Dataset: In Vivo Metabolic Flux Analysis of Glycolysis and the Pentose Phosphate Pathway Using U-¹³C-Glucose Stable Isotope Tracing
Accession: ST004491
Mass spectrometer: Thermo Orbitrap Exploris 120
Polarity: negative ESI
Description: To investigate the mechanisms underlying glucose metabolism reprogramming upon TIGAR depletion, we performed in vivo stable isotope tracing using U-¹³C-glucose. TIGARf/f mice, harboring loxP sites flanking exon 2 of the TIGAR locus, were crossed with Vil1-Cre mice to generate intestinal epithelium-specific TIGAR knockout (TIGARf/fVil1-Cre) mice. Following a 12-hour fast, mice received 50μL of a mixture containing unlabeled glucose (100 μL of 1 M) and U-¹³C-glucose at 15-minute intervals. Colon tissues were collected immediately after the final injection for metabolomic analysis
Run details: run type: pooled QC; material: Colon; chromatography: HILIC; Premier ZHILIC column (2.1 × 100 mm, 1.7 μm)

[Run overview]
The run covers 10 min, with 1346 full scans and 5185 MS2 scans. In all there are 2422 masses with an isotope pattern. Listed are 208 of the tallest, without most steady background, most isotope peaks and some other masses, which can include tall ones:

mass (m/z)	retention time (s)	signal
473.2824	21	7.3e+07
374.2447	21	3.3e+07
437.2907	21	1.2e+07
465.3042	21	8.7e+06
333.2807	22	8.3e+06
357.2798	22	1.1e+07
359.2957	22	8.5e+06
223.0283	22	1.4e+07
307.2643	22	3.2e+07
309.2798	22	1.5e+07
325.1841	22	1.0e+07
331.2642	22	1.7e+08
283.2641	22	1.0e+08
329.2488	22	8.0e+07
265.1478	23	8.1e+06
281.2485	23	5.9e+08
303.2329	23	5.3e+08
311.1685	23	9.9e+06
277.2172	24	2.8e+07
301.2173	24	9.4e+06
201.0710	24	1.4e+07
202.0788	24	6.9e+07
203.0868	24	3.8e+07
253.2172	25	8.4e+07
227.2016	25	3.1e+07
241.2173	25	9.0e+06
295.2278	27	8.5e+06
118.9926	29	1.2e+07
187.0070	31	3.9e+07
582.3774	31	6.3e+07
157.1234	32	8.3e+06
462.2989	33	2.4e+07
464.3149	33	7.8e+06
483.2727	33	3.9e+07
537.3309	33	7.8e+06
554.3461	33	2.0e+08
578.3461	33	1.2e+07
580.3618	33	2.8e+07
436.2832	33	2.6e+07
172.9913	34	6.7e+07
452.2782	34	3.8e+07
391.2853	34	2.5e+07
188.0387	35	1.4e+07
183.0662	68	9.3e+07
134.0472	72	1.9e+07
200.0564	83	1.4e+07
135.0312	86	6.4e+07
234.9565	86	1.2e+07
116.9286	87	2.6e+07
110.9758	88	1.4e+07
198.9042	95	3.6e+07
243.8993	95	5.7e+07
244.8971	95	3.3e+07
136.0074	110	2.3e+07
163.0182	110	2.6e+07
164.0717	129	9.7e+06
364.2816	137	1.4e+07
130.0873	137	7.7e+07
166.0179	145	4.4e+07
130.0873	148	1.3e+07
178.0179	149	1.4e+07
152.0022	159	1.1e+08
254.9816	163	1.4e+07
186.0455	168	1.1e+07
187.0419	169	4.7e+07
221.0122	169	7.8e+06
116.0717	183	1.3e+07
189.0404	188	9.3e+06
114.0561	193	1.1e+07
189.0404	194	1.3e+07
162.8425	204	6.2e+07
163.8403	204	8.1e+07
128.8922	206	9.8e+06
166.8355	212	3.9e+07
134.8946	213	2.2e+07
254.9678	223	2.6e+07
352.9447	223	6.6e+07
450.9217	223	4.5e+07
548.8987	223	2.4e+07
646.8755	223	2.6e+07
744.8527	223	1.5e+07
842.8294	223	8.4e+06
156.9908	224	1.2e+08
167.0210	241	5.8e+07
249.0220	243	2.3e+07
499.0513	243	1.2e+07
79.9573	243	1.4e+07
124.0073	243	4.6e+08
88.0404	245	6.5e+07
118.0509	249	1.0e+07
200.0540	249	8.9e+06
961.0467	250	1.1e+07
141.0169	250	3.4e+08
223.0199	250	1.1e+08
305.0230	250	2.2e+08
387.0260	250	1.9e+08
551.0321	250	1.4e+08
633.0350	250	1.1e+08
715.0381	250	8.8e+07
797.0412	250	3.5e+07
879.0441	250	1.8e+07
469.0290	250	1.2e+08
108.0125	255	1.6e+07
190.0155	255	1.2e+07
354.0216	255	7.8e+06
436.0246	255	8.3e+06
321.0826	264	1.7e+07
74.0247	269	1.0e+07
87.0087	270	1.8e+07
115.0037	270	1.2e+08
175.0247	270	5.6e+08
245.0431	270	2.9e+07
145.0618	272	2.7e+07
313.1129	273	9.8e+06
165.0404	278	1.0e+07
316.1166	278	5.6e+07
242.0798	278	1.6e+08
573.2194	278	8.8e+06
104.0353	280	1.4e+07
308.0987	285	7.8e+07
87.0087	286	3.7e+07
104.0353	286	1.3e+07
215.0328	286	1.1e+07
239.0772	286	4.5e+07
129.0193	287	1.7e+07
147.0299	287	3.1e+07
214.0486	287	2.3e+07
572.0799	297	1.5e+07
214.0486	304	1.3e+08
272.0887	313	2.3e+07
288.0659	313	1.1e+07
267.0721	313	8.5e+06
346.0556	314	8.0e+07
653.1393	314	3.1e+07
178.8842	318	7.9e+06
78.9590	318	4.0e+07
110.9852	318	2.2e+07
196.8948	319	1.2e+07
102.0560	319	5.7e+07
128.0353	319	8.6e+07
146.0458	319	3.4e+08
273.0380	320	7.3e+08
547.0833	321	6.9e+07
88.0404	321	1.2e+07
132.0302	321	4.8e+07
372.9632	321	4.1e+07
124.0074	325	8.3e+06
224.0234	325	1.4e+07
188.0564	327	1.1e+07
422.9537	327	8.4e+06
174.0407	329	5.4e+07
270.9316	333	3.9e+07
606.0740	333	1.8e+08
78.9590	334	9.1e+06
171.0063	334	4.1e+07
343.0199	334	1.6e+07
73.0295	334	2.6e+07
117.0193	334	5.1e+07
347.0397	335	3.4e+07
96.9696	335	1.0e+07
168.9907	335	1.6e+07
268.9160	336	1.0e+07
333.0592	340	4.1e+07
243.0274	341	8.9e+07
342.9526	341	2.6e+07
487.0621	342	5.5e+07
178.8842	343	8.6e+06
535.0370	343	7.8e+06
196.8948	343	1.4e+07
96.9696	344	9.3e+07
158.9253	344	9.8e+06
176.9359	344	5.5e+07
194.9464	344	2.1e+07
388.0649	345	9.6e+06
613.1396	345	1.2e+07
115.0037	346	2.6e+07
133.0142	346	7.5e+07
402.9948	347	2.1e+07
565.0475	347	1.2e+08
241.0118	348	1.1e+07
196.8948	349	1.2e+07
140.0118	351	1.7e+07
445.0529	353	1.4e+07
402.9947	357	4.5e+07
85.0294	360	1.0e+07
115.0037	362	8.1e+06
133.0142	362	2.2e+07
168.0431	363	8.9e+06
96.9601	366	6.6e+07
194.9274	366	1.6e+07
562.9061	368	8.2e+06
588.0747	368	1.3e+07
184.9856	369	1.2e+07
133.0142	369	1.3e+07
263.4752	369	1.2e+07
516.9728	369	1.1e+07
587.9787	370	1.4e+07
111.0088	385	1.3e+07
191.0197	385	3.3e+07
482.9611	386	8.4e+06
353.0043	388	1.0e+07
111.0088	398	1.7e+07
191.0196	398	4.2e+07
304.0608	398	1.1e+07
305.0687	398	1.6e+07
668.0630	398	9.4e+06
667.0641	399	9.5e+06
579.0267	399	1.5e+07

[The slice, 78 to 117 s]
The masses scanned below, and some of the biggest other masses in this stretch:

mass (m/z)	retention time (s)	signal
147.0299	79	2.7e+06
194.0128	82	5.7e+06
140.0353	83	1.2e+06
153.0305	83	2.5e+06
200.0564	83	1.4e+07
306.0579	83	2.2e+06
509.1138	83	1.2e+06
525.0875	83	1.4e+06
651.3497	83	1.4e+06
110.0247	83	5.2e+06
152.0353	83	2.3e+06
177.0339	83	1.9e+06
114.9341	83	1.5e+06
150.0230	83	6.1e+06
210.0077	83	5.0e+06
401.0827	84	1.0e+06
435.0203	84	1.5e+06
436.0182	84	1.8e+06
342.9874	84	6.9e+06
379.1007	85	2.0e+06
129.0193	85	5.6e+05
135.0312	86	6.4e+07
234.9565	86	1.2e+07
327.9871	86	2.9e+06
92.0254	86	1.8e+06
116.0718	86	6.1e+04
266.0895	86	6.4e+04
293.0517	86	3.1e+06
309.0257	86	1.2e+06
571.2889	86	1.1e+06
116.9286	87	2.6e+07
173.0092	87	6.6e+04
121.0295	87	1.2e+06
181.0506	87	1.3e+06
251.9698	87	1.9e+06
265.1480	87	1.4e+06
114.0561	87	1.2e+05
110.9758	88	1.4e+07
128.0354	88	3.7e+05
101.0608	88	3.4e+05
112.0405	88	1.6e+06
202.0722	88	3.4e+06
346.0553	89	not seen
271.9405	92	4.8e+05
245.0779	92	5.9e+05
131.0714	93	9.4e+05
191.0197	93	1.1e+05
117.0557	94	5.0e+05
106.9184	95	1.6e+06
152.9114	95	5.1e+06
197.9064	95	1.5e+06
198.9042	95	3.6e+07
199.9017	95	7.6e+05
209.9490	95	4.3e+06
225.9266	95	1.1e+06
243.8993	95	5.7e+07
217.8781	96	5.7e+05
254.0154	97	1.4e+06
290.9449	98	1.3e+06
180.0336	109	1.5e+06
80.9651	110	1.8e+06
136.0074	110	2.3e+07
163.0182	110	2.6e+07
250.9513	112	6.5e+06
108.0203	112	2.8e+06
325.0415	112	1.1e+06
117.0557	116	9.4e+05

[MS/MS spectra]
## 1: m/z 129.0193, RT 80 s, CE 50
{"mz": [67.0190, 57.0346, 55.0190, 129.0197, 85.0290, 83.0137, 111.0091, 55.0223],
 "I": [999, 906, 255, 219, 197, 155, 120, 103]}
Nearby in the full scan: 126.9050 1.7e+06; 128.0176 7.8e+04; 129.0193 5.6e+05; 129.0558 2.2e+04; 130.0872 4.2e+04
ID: Ion formula C5H5O4-; adduct and structure open.

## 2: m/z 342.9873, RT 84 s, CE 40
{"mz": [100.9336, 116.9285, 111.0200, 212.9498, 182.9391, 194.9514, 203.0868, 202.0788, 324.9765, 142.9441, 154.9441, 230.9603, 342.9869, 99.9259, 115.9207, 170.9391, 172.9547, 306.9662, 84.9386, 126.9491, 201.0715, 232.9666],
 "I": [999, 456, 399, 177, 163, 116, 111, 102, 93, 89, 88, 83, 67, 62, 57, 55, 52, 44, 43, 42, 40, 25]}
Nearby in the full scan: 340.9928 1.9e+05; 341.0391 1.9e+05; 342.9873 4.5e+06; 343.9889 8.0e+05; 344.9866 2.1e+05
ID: Reads as inorganic or metal-containing ion.

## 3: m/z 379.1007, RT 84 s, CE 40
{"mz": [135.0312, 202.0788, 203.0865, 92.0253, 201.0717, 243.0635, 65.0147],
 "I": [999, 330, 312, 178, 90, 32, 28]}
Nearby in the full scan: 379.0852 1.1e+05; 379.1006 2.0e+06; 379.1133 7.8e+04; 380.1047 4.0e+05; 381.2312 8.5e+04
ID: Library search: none. No confident formula. Low-mass fragments fit 135.0312 C5H3N4O-, 92.0253 C4H2N3-.

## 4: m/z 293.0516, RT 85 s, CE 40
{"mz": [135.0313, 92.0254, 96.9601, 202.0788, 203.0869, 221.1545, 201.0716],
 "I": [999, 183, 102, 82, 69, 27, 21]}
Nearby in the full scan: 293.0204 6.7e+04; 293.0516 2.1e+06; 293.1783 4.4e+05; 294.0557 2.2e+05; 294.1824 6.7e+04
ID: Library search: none. No confident formula. Low-mass fragments fit 135.0313 C5H3N4O-, 92.0254 C4H2N3-.

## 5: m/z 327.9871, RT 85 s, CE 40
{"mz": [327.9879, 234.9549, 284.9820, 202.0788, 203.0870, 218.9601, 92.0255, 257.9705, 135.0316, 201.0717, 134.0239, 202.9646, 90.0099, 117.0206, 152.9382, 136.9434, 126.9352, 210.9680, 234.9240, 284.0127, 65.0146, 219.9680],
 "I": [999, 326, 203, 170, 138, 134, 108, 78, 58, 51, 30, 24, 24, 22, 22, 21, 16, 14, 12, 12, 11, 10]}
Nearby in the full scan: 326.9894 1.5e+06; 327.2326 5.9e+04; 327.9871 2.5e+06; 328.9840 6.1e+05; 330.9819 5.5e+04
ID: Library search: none. No confident formula. Neutral losses: HNCO to 284.9820. Low-mass fragments fit 92.0255 C4H2N3-.

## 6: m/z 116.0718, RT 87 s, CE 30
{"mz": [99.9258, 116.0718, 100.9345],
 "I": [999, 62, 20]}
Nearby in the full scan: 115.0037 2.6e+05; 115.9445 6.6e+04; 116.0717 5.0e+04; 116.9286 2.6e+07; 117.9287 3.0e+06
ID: Ion formula C5H10NO2-; adduct and structure open. This scan alone may not settle the call. Much of the strong signal is not assigned to this ion. The spectrum may be mixed.

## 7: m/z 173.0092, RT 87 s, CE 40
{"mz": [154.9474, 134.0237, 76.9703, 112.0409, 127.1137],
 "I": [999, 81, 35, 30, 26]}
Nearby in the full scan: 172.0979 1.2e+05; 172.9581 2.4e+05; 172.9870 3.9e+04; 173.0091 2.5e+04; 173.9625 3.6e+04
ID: Ion formula C6H5O6-; adduct and structure open. This scan alone may not settle the call. Much of the strong signal is not assigned to this ion. The spectrum may be mixed.

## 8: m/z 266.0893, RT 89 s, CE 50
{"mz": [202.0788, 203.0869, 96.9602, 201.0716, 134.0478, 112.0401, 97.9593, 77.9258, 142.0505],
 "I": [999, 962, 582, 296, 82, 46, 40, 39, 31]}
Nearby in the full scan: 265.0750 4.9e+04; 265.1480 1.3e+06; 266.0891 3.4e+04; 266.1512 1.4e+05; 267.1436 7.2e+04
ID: Ion formula probably C10H12N5O4-. Much of the strong signal is not assigned to this ion. The spectrum may be mixed.

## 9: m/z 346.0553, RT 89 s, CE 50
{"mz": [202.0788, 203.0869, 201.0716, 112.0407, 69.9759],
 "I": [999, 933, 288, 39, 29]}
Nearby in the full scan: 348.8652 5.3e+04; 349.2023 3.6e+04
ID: Ion formula probably C10H13N5O7P-. Much of the strong signal is not assigned to this ion.

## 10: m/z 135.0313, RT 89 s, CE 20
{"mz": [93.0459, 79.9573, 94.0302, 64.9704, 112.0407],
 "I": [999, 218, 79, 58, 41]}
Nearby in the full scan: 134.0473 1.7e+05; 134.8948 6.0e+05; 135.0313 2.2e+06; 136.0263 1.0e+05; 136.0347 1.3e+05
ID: Ion formula C5H3N4O-; adduct and structure open. This scan alone may not settle the call. Much of the strong signal is not assigned to this ion.

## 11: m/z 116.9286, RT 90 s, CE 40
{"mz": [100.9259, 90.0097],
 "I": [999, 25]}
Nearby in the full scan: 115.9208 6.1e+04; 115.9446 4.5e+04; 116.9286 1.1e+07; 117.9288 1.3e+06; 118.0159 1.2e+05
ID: Reads as inorganic or metal-containing ion.

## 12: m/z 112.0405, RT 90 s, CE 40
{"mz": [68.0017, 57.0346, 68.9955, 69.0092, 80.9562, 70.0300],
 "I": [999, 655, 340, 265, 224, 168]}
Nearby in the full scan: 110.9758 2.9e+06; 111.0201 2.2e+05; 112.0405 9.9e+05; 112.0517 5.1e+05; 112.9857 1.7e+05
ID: Ion formula probably C5H6NO2-. This scan alone may not settle the call.

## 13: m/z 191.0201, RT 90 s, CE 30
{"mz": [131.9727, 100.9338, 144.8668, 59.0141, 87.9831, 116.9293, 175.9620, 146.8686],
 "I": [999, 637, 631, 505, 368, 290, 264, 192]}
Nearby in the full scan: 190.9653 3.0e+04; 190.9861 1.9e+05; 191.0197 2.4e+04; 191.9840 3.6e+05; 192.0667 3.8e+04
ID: Ion formula C6H7O7-; adduct and structure open. Much of the strong signal is not assigned to this ion. The spectrum may be mixed.

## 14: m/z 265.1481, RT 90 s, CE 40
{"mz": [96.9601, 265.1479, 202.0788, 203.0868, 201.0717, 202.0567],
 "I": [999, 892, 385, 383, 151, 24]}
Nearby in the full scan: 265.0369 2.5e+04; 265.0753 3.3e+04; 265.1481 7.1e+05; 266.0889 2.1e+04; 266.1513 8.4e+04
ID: Likely Dodecyl sulfate, CCCCCCCCCCCCOS(=O)(=O)O or a close isomer (C12H26O4S, [M-H]-). Likely class: Organic sulfuric acids and derivatives.

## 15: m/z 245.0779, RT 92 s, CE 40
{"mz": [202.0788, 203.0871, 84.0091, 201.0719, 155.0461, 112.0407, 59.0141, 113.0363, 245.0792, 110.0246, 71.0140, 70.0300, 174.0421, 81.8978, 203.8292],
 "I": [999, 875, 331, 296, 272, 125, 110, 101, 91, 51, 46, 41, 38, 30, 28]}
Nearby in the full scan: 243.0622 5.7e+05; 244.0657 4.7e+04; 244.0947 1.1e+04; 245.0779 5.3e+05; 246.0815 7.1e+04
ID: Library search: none. No confident formula. Neutral losses: C5H8O4 to 113.0363. Low-mass fragments fit 155.0461 C6H7N2O3-, 112.0407 C5H6NO2-, 110.0246 C5H4NO2-, 84.0091 C3H2NO2-, 59.0141 C2H3O2-.

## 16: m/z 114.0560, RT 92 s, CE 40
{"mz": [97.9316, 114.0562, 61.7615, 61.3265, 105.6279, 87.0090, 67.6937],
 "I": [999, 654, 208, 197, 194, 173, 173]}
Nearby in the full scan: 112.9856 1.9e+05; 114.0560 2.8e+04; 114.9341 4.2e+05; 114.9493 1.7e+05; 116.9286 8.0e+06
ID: Ion formula probably C5H8NO2-. This scan alone may not settle the call. Much of the strong signal is not assigned to this ion.

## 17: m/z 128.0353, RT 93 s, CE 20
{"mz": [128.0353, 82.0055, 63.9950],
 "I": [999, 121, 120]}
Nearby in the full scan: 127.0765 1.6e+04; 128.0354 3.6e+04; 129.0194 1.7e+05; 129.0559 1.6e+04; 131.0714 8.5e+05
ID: Ion formula C5H6NO3-; adduct and structure open. This scan alone may not settle the call.

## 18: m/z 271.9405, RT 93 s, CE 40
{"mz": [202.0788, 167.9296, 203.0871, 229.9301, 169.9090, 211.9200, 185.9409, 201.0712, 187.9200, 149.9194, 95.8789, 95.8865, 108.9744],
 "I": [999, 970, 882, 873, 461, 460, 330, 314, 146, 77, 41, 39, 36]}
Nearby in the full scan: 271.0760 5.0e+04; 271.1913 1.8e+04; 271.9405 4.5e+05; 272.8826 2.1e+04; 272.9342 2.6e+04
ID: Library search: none. No confident formula. Neutral losses: C2H2O to 229.9301, C2H4O2 to 211.9200, C3H2O3 to 185.9409.

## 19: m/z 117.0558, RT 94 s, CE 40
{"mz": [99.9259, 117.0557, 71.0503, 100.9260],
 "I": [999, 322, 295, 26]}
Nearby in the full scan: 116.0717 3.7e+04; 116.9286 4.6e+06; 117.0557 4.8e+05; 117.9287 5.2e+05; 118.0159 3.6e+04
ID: Ion formula probably C5H9O3-. This scan alone may not settle the call. The spectrum may be mixed.

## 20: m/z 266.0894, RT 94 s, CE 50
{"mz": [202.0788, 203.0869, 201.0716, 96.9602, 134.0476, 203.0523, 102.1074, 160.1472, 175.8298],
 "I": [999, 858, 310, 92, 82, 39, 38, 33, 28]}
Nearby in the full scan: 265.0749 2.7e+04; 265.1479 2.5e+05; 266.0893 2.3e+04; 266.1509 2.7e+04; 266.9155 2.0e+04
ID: Ion formula probably C10H12N5O4-. Much of the strong signal is not assigned to this ion. The spectrum may be mixed.

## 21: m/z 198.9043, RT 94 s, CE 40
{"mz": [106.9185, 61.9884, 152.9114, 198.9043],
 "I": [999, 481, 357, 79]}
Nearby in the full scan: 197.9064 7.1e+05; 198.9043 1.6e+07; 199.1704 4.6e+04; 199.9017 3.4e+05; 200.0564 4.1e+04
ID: Reads as inorganic or metal-containing ion.

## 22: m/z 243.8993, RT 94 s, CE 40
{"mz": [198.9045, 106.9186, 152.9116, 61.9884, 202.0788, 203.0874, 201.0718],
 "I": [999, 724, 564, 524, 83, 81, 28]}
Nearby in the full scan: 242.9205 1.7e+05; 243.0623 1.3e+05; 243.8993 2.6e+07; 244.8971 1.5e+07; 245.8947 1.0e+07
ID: Reads as inorganic or metal-containing ion.

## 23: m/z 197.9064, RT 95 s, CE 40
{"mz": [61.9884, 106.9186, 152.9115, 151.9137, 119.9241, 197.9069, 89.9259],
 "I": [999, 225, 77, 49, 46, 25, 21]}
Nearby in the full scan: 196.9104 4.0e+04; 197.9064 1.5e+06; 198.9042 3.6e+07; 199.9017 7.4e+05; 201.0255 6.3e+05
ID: Reads as inorganic or metal-containing ion.

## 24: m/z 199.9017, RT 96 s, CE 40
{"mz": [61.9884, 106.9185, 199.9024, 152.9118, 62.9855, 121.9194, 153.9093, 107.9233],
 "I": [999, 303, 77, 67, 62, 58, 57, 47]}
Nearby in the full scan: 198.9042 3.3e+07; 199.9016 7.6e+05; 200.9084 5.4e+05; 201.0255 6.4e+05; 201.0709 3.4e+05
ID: Reads as inorganic or metal-containing ion.

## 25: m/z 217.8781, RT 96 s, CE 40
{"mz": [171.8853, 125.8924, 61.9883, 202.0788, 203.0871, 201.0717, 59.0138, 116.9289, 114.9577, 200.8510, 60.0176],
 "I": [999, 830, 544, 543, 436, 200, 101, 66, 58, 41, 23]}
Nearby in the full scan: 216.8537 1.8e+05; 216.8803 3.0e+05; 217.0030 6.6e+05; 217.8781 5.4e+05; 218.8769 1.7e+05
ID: Reads as inorganic or metal-containing ion.

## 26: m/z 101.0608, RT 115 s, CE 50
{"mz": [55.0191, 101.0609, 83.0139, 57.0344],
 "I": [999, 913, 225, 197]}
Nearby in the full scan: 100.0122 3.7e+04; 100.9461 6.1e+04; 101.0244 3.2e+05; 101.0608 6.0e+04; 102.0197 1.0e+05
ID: Ion C5H9O2-, likely [M-H]- of C5H10O2; structure open.
Structure candidates for C5H10O2 [M-H]-, most likely first: 2-methylbutanoate, CCC(C)C(=O)O (0.15) | Pivalic acid, CC(C)(C)C(=O)O (0.15) | Ethyl propionate, CCOC(=O)CC (0.08) | none of these (0.62)

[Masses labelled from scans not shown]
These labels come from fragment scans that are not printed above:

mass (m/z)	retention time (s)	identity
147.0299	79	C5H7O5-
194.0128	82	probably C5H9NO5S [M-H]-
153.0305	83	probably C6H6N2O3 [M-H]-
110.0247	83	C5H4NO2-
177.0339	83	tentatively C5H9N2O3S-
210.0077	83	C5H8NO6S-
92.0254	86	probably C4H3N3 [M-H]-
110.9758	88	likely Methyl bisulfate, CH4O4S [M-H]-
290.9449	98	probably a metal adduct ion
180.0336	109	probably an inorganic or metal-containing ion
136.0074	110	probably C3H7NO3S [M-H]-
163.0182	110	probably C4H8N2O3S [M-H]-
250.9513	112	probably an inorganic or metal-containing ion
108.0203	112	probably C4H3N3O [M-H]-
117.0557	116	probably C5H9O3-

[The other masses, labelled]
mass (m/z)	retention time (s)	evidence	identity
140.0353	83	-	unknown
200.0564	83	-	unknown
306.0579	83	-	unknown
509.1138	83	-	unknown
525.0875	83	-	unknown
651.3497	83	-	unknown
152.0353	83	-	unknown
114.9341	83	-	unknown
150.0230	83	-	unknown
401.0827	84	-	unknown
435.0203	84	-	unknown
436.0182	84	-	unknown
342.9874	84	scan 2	probably an inorganic or metal-containing ion
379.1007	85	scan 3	unknown
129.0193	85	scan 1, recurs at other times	C5H5O4- (perhaps background, or a peak's tail)
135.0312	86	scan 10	probably C5H3N4O- (the spectrum may be mixed)
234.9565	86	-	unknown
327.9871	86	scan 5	unknown
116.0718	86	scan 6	probably C5H10NO2- (the spectrum may be mixed)
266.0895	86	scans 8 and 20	tentatively C10H12N5O4- (the spectrum may be mixed)
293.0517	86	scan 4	unknown
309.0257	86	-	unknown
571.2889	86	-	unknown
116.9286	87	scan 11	probably an inorganic or metal-containing ion
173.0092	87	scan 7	probably C6H5O6- (the spectrum may be mixed)
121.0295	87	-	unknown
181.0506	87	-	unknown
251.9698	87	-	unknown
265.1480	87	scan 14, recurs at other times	likely Dodecyl sulfate or an isomer, C12H26O4S [M-H]-, usually a lab contaminant (perhaps background, or a peak's tail)
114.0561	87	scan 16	tentatively C5H8NO2- (the spectrum may be mixed)
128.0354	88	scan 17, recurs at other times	probably C5H6NO3- (perhaps background, or a peak's tail)
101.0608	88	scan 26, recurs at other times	probably C5H10O2 [M-H]- (perhaps background, or a peak's tail)
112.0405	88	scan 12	tentatively C5H6NO2-
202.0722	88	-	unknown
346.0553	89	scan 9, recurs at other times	tentatively C10H13N5O7P- (the spectrum may be mixed) (not in the survey scan, so doubtful) (perhaps background, or a peak's tail)
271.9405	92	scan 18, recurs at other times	unknown (perhaps background, or a peak's tail)
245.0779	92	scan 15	unknown
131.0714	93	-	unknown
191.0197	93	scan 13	probably C6H7O7- (the spectrum may be mixed)
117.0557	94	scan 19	tentatively C5H9O3- (the spectrum may be mixed)
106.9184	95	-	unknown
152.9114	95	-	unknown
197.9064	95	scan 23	probably an inorganic or metal-containing ion
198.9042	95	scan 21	probably an inorganic or metal-containing ion
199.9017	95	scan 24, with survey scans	probably an isotope peak of 197.9064
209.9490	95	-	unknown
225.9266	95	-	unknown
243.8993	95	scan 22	probably an inorganic or metal-containing ion
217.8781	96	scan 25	probably an inorganic or metal-containing ion
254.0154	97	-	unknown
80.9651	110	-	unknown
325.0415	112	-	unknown